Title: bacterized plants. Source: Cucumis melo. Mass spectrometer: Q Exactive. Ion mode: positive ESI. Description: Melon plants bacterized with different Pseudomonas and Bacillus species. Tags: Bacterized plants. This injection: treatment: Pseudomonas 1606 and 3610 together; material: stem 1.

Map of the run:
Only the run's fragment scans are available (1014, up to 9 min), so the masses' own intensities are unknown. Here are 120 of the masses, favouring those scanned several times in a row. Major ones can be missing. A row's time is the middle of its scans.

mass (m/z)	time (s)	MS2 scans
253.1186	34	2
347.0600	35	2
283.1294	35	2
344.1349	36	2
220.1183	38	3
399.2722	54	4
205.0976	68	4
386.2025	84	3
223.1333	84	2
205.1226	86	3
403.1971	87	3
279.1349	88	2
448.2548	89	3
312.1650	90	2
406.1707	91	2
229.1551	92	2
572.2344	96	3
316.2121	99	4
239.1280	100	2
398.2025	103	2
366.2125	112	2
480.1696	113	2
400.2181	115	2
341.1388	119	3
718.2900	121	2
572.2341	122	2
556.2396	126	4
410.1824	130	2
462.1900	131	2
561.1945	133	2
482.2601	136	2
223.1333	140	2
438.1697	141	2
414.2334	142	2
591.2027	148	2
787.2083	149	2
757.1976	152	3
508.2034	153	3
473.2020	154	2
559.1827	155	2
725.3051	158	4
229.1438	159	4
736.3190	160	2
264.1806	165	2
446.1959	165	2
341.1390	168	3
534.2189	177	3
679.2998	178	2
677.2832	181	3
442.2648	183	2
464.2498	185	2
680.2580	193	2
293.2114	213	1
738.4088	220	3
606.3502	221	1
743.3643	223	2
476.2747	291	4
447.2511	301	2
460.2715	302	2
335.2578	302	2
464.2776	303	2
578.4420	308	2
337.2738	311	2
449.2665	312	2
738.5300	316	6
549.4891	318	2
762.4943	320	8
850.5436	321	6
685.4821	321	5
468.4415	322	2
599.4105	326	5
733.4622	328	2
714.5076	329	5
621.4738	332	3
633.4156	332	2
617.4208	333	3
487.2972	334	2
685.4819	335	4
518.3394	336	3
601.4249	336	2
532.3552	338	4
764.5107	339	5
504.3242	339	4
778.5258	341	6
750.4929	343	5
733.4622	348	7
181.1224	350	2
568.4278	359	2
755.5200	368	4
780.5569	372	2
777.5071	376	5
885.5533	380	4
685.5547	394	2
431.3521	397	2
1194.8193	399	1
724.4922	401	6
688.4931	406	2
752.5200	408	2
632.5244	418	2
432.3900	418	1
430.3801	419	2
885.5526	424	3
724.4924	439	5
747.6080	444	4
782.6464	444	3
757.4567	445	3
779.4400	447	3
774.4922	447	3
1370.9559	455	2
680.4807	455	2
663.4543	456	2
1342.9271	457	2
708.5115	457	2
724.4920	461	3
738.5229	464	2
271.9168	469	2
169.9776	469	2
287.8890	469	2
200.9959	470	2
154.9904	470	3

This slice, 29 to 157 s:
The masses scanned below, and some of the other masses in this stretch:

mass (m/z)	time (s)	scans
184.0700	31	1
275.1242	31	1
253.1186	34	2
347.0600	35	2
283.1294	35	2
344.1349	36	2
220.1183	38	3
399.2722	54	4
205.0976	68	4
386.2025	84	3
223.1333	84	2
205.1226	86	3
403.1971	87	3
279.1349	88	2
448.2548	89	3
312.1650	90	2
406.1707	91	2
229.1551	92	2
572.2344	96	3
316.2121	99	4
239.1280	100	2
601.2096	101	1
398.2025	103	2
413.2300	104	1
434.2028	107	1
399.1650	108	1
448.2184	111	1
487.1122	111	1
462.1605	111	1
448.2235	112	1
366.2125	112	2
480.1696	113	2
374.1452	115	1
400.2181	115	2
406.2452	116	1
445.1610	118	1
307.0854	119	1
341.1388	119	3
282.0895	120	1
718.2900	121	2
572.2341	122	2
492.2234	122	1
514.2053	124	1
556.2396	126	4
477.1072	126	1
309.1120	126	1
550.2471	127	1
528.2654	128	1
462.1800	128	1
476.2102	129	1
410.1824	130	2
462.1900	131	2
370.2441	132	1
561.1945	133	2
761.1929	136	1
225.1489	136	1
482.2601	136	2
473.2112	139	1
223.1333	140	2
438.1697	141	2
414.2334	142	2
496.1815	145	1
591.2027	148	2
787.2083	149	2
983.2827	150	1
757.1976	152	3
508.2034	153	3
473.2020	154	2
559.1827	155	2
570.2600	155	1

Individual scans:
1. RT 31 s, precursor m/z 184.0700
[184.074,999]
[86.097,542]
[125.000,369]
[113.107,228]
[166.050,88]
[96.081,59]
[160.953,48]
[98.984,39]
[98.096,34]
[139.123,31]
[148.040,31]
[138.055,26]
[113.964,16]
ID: No confident match or formula.

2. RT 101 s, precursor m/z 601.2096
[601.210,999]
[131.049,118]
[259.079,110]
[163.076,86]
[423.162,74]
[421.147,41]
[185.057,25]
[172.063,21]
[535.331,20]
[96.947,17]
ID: Ion C25H38NaO15+, likely [M+Na]+ of C25H38O15; structure open. (p = 0.75).
Annotated peaks:
131.049 C9H7O+
163.076 C10H11O2+
185.057 C10H10NaO2+
259.079 C9H16NaO7+
421.147 C19H26NaO9+
423.162 C19H28NaO9+
601.210 C25H38NaO15+ precursor

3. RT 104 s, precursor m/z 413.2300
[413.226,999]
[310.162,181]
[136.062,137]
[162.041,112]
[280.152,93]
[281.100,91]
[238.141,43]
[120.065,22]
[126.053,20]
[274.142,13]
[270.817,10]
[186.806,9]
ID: Low-mass fragments fit 162.041 C6H4N5O+, 136.062 C5H6N5+, 120.065 C4H10NO3+.

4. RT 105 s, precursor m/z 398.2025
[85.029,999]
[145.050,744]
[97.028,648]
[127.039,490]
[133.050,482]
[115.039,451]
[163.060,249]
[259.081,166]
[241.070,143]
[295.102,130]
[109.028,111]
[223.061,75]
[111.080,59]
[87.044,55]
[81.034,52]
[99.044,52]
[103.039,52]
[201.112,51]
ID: Tentatively C=C(C)CCOC1OC(COC2OCC(O)C(O)C2O)C(O)C(O)C1O or a related isomer (C16H28O10, [M+NH4]+). (p = 0.52). Likely class: Fatty Acyls.
Annotated peaks:
81.034 C5H5O+
85.029 C4H5O2+
87.044 C4H7O2+
97.028 C5H5O2+
99.044 C5H7O2+
103.039 C4H7O3+
109.028 C6H5O2+
111.080 C7H11O+
115.039 C5H7O3+
127.039 C6H7O3+
133.050 C5H9O4+
145.050 C6H9O4+
163.060 C6H11O5+
201.112 C10H17O4+
295.102 C11H19O9+
Structure candidates for C16H28O10 [M+NH4]+, most likely first:
8% C=C(C)CCOC1OC(COC2OCC(O)C(O)C2O)C(O)C(O)C1O
5% C=C(C)CCOC1OC(COC2OC(CO)C(O)C2O)C(O)C(O)C1O
5% CCC=CCOC1OC(COC2OCC(O)C(O)C2O)C(O)C(O)C1O
82% something else

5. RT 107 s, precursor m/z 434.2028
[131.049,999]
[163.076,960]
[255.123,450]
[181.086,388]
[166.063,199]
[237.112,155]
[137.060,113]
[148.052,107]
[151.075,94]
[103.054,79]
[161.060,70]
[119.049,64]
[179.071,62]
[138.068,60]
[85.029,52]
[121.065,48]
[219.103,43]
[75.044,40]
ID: Tentatively COc1cc(C=CCO)ccc1OC(CO)COC1OC(CO)C(O)C(O)C1O or a related isomer (C19H28O10, [M+NH4]+). (p = 0.52).
Annotated peaks:
75.044 C3H7O2+
85.029 C4H5O2+
103.054 C8H7+
119.049 C8H7O+
121.065 C8H9O+
131.049 C9H7O+
137.060 C8H9O2+
148.052 C9H8O2+•
151.075 C9H11O2+
161.060 C10H9O2+
163.076 C10H11O2+
166.063 C9H10O3+•
179.071 C10H11O3+
181.086 C10H13O3+
237.112 C13H17O4+
255.123 C13H19O5+
Structure candidates for C19H28O10 [M+NH4]+, most likely first:
28% COc1cc(C=CCO)ccc1OC(CO)COC1OC(CO)C(O)C(O)C1O
13% COc1cc(C=CCOC(CO)COC2OC(CO)C(O)C(O)C2O)ccc1O
59% something else

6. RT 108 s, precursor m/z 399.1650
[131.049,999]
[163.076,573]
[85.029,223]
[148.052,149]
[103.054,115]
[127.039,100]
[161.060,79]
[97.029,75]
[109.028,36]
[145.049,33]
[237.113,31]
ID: Elutes with scan 5, and the two masses fit one molecule, C19H28O10, as [M+NH4]+ there and [M+H-H2O]+ here. Tentatively COc1cc(C=CCO)ccc1OC(CO)COC1OC(CO)C(O)C(O)C1O or a related isomer (C19H28O10, [M+H-H2O]+). (p = 0.51).
Annotated peaks:
85.029 C4H5O2+
97.029 C5H5O2+
103.054 C8H7+
127.039 C6H7O3+
131.049 C9H7O+
148.052 C9H8O2+•
161.060 C10H9O2+
163.076 C10H11O2+
Structure candidates for C19H28O10 [M+H-H2O]+, most likely first:
14% COc1cc(C=CCO)ccc1OC(CO)COC1OC(CO)C(O)C(O)C1O
4% COc1cc(C=CCOC(CO)COC2OC(CO)C(O)C(O)C2O)ccc1O
82% something else

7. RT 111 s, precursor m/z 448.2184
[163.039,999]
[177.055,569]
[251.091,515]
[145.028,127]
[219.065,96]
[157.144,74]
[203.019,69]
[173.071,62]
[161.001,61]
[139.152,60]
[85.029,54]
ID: Best ion formula, uncertain: C20H34NO10+. This scan alone may not settle the call. (p = 0.74).
Annotated peaks:
85.029 C4H5O2+
145.028 C9H5O2+
163.039 C9H7O3+
177.055 C10H9O3+
203.019 C7H7O7+
219.065 C12H11O4+

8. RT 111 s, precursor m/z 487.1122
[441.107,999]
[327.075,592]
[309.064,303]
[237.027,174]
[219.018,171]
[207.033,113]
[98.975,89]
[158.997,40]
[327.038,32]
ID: Likely metal adduct ion. (p = 0.55)

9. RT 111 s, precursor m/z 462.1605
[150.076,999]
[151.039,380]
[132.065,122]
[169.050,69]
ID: Best ion formula, uncertain: C23H28NO7S+. Another ion of the same compound would help confirm this. (p = 0.55).
Annotated peaks:
132.065 C5H10NO3+
150.076 C5H12NO4+
151.039 C8H7O3+
169.050 C8H9O4+

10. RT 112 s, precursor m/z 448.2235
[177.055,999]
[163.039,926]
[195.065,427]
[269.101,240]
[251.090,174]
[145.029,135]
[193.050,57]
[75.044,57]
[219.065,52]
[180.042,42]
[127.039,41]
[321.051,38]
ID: Formula candidates: C26H30N3O4+, score 0.74. If right, neutral C26H29N3O4, [M+H]+. Assuming C26H30N3O4+: assigned product ions: 219.065 C12H11O4+, 195.065 C10H11O4+, 193.050 C10H9O4+, 177.055 C10H9O3+, 163.039 C9H7O3+, 145.029 C9H5O2+, 127.039 C6H7O3+, 75.044 C3H7O2+.

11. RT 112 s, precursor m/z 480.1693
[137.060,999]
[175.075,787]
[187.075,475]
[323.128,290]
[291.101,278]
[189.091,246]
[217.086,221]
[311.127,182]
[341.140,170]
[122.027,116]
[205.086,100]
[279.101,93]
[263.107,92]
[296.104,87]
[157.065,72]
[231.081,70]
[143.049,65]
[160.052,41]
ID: Ion C23H30NO8S+, likely [M+H]+ of C23H29NO8S; structure open. (p = 0.89).
Annotated peaks:
122.027 C3H8NO2S+
137.060 C8H9O2+
143.049 C10H7O+
157.065 C11H9O+
175.075 C11H11O2+
187.075 C12H11O2+
189.091 C12H13O2+
205.086 C12H13O3+
217.086 C13H13O3+
231.081 C17H11O+
263.107 C18H15O2+
279.101 C18H15O3+
311.127 C19H19O4+
323.128 C20H19O4+
341.140 C20H21O5+
Structure candidates for C23H29NO8S [M+H]+, most likely first:
16% COc1cc(C2OCC(C(SCC(N)C(=O)O)c3ccc(O)c(OC)c3)C2CO)ccc1O (in silico)
84% something else

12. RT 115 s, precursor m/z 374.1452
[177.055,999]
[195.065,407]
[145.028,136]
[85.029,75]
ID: Tentatively COc1cc(C=CC(=O)O)ccc1OC1OC(CO)C(O)C(O)C1O or a related isomer (C16H20O9, [M+NH4]+). (p = 0.61). Likely class: Organooxygen compounds.
Annotated peaks:
85.029 C4H5O2+
145.028 C9H5O2+
177.055 C10H9O3+
195.065 C10H11O4+

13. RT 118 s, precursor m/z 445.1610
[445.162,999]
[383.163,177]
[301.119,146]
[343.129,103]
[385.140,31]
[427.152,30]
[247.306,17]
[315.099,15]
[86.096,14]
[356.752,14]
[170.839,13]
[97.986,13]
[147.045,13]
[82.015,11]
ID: Likely metal adduct ion. (p = 0.72)

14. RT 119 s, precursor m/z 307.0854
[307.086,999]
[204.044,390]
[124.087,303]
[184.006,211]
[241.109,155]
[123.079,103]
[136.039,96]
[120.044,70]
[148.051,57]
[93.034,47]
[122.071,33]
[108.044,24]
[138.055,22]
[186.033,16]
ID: Likely Cc1cc(C)nc(NS(=O)(=O)c2ccc(NC=O)cc2)n1 (C13H14N4O3S, [M+H]+). (p = 0.73). Likely class: Benzene and substituted derivatives.
Annotated peaks:
93.034 C6H5O+
108.044 C6H6NO+
120.044 C7H6NO+ from *c1ccc(NC=O)cc1
122.071 C6H8N3+ from *Nc1nc(C)cc(C)n1
123.079 C6H9N3+•
124.087 C6H10N3+ from *Nc1nc(C)cc(C)n1
136.039 C7H6NO2+
138.055 C7H8NO2+
148.051 C7H6N3O+
184.006 C7H6NO3S+ from *S(=O)(=O)c1ccc(NC=O)cc1
204.044 C6H10N3O3S+
241.109 C13H13N4O+
307.086 C13H15N4O3S+ precursor
Structure candidates for C13H14N4O3S [M+H]+, most likely first:
73% Cc1cc(C)nc(NS(=O)(=O)c2ccc(NC=O)cc2)n1
27% something else

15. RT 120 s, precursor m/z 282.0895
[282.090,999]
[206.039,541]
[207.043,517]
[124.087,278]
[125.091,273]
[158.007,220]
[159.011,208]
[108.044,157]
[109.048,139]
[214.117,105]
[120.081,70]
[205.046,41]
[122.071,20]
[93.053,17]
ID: Low-mass fragments fit 124.087 C6H10N3+, 120.081 C8H10N+, 108.044 C6H6NO+.

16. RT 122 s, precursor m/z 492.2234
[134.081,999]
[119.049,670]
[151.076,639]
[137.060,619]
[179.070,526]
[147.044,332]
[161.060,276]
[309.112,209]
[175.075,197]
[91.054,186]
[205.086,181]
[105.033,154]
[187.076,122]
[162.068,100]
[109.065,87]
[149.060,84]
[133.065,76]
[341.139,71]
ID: Formula candidates: C25H34NO9+, score 0.83. If right, neutral C25H30O9, [M+NH4]+. Assuming C25H34NO9+: assigned ions: 341.139 C20H21O5+, 205.086 C12H13O3+, 187.076 C12H11O2+, 179.070 C10H11O3+, 175.075 C11H11O2+, 161.060 C10H9O2+, 151.076 C9H11O2+, 149.060 C9H9O2+, 147.044 C9H7O2+, 137.060 C8H9O2+, 133.065 C9H9O+, 119.049 C8H7O+, 109.065 C7H9O+, 105.033 C7H5O+, 91.054 C7H7+.

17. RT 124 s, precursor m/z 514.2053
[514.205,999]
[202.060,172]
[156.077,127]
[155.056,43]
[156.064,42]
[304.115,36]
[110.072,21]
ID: Low-mass fragments fit 156.077 C6H10N3O2+, 110.072 C5H8N3+. Formula candidates: C23H28N7O7+, score 0.13.

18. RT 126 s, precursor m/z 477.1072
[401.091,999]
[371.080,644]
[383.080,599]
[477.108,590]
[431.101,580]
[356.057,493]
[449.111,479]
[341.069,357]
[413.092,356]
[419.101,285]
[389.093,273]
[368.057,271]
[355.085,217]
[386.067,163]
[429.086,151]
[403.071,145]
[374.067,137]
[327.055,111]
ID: Neutral losses: CH2O2 to 431.101, CH2O2 + H2O to 413.092. Formula candidates: C19H25O12S+, score 0.25.

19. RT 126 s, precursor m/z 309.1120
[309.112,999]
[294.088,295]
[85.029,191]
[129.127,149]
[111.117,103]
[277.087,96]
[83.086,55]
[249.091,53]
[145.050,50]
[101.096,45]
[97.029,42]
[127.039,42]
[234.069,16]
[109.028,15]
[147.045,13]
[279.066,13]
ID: Neutral losses: C2H4O2 to 249.091. Formula candidates: C19H17O4+, score 0.80; C11H21N2O6S+, score 0.20. If right, neutral C19H16O4, [M+H]+. Assuming C19H17O4+: assigned product ions: 279.066 C17H11O4+, 249.091 C17H13O2+, 147.045 C9H7O2+, 145.050 C6H9O4+, 127.039 C6H7O3+, 109.028 C6H5O2+, 97.029 C5H5O2+, 85.029 C4H5O2+.

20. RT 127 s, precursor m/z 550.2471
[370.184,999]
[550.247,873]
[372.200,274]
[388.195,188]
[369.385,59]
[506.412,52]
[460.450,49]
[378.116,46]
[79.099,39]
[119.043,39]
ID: Ion C22H41NNaO13+, likely [M+Na]+ of C22H41NO13; structure open. (p = 0.74).
Annotated peaks:
370.184 C16H29NNaO7+
372.200 C16H31NNaO7+
388.195 C16H31NNaO8+
550.247 C22H41NNaO13+ precursor

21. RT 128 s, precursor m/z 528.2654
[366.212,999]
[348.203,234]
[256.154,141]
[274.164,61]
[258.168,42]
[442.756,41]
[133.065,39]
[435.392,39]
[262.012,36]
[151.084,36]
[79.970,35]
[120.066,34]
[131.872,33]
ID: Appears at about the same time as scan 20, and together they fit one molecule, C22H41NO13, as [M+Na]+ there and [M+H]+ here. The ion is then C22H42NO13+.
Annotated peaks:
256.154 C13H22NO4+
274.164 C13H24NO5+
348.203 C16H30NO7+
366.212 C16H32NO8+

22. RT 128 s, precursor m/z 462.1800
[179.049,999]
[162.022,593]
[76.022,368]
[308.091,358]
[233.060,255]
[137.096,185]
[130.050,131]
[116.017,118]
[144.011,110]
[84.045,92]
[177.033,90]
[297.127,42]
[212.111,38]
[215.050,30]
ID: Low-mass fragments fit 137.096 C9H13O+, 130.050 C5H8NO3+, 84.045 C4H6NO+.

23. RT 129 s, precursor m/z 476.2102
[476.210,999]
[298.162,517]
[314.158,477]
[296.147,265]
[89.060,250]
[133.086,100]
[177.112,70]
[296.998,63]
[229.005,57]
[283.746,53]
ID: Best ion formula, uncertain: C19H35NNaO11+. (p = 0.60).
Annotated peaks:
89.060 C4H9O2+
133.086 C6H13O3+
177.112 C8H17O4+
296.147 C13H23NNaO5+
298.162 C13H25NNaO5+
314.158 C13H25NNaO6+
476.210 C19H35NNaO11+ precursor

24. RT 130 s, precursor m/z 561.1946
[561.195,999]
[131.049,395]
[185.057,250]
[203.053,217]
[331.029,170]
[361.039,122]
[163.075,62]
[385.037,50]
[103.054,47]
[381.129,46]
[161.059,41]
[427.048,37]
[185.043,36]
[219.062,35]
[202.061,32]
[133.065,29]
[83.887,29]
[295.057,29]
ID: Tentatively COc1cc(C(OC2OC(CO)C(O)C(O)C2O)C(CO)Oc2ccc(C=CCO)cc2OC)ccc1O or a related isomer (C26H34O12, [M+Na]+). (p = 0.51).
Annotated peaks:
103.054 C8H7+
131.049 C9H7O+
133.065 C9H9O+
161.059 C10H9O2+
163.075 C10H11O2+
185.057 C10H10NaO2+
203.053 C6H12NaO6+
219.062 C10H12NaO4+
295.057 C15H12NaO5+
361.039 C11H14NaO12+
385.037 C13H14NaO12+
561.195 C26H34NaO12+ precursor
Structure candidates for C26H34O12 [M+Na]+, most likely first:
24% COc1cc(C(OC2OC(CO)C(O)C(O)C2O)C(CO)Oc2ccc(C=CCO)cc2OC)ccc1O
3% COc1ccc(C(OC2OC(CO)C(O)C(O)C2O)C(CO)Oc2ccc(C=CCO)cc2OC)cc1O
73% something else

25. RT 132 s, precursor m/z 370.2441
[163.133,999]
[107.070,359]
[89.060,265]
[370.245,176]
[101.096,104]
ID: Formula candidates: C16H36NO8+, score 0.82. If right, neutral C16H32O8, [M+NH4]+. Assuming C16H36NO8+: fragment formulas: 163.133 C8H19O3+, 107.070 C4H11O3+, 101.096 C6H13O+, 89.060 C4H9O2+.

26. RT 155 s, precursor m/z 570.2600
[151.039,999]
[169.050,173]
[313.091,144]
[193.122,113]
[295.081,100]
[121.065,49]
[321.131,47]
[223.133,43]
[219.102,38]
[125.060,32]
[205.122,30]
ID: Low-mass fragments fit 169.050 C8H9O4+. Formula candidates: C24H46NO10P2+, score 0.45.

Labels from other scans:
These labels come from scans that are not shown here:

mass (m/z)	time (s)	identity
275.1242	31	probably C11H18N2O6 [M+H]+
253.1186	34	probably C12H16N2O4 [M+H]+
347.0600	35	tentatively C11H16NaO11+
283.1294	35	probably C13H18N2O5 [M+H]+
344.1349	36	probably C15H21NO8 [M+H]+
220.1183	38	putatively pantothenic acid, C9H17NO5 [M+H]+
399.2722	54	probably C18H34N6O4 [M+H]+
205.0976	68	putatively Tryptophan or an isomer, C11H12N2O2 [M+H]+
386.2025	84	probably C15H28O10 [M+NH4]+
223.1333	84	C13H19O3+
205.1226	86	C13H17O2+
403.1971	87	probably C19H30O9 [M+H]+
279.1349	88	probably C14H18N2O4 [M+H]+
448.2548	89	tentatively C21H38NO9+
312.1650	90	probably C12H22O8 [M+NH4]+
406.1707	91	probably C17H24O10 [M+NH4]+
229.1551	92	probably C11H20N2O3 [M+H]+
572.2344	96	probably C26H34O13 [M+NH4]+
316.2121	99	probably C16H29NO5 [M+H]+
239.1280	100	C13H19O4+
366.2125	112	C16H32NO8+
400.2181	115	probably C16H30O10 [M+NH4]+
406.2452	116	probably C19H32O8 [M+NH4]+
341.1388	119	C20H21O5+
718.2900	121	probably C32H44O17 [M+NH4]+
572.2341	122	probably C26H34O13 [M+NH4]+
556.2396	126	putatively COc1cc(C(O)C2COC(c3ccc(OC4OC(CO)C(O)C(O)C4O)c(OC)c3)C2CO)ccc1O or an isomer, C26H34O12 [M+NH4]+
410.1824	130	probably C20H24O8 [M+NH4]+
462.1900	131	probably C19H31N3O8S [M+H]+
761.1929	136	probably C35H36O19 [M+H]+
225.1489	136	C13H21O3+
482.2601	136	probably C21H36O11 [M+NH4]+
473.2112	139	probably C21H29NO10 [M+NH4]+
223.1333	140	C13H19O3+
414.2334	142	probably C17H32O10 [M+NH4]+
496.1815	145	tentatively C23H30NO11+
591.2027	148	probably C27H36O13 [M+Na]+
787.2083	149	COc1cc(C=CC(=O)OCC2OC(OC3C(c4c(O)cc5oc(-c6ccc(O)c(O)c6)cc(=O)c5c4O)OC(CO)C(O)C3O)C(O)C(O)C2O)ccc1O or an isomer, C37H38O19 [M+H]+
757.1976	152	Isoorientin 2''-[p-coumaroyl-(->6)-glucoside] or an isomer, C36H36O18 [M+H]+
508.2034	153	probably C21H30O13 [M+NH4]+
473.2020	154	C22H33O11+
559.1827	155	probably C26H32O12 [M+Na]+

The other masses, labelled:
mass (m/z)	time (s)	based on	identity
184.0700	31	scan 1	unassigned
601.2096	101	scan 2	probably C25H38O15 [M+Na]+
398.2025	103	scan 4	tentatively C=C(C)CCOC1OC(COC2OCC(O)C(O)C2O)C(O)C(O)C1O or an isomer, C16H28O10 [M+NH4]+
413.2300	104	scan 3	unassigned
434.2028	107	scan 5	tentatively COc1cc(C=CCO)ccc1OC(CO)COC1OC(CO)C(O)C(O)C1O or an isomer, C19H28O10 [M+NH4]+
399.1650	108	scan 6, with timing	probably [M+H-H2O]+ of the molecule that gives 434.2028 (tentatively COc1cc(C=CCO)ccc1OC(CO)COC1OC(CO)C(O)C(O)C1O or an isomer)
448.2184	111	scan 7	tentatively C20H34NO10+
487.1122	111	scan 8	probably a metal adduct ion
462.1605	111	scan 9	tentatively C23H28NO7S+
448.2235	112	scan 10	unassigned
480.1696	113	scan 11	probably C23H29NO8S [M+H]+
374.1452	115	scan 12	tentatively COc1cc(C=CC(=O)O)ccc1OC1OC(CO)C(O)C(O)C1O or an isomer, C16H20O9 [M+NH4]+
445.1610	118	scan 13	probably a metal adduct ion
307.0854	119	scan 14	likely Cc1cc(C)nc(NS(=O)(=O)c2ccc(NC=O)cc2)n1, C13H14N4O3S [M+H]+
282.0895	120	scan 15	unassigned
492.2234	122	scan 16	unassigned
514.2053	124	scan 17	unassigned
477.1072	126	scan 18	unassigned
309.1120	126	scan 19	unassigned
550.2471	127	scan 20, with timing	probably [M+Na]+ of the molecule that gives 528.2654 (C22H41NO13)
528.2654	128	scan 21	probably C22H41NO13 [M+H]+
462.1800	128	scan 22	unassigned
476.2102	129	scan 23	tentatively C19H35NNaO11+
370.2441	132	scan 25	unassigned
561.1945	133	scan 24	tentatively COc1cc(C(OC2OC(CO)C(O)C(O)C2O)C(CO)Oc2ccc(C=CCO)cc2OC)ccc1O or an isomer, C26H34O12 [M+Na]+
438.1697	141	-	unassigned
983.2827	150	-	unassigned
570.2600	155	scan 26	unassigned

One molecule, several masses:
- At 107 s, 2 masses probably come from one molecule, tentatively COc1cc(C=CCO)ccc1OC(CO)COC1OC(CO)C(O)C(O)C1O or an isomer (C19H28O10): 434.2028 [M+NH4]+ and 399.1650 [M+H-H2O]+.
- At 128 s, 2 masses probably come from one molecule, C22H41NO13: 528.2654 [M+H]+ and 550.2471 [M+Na]+.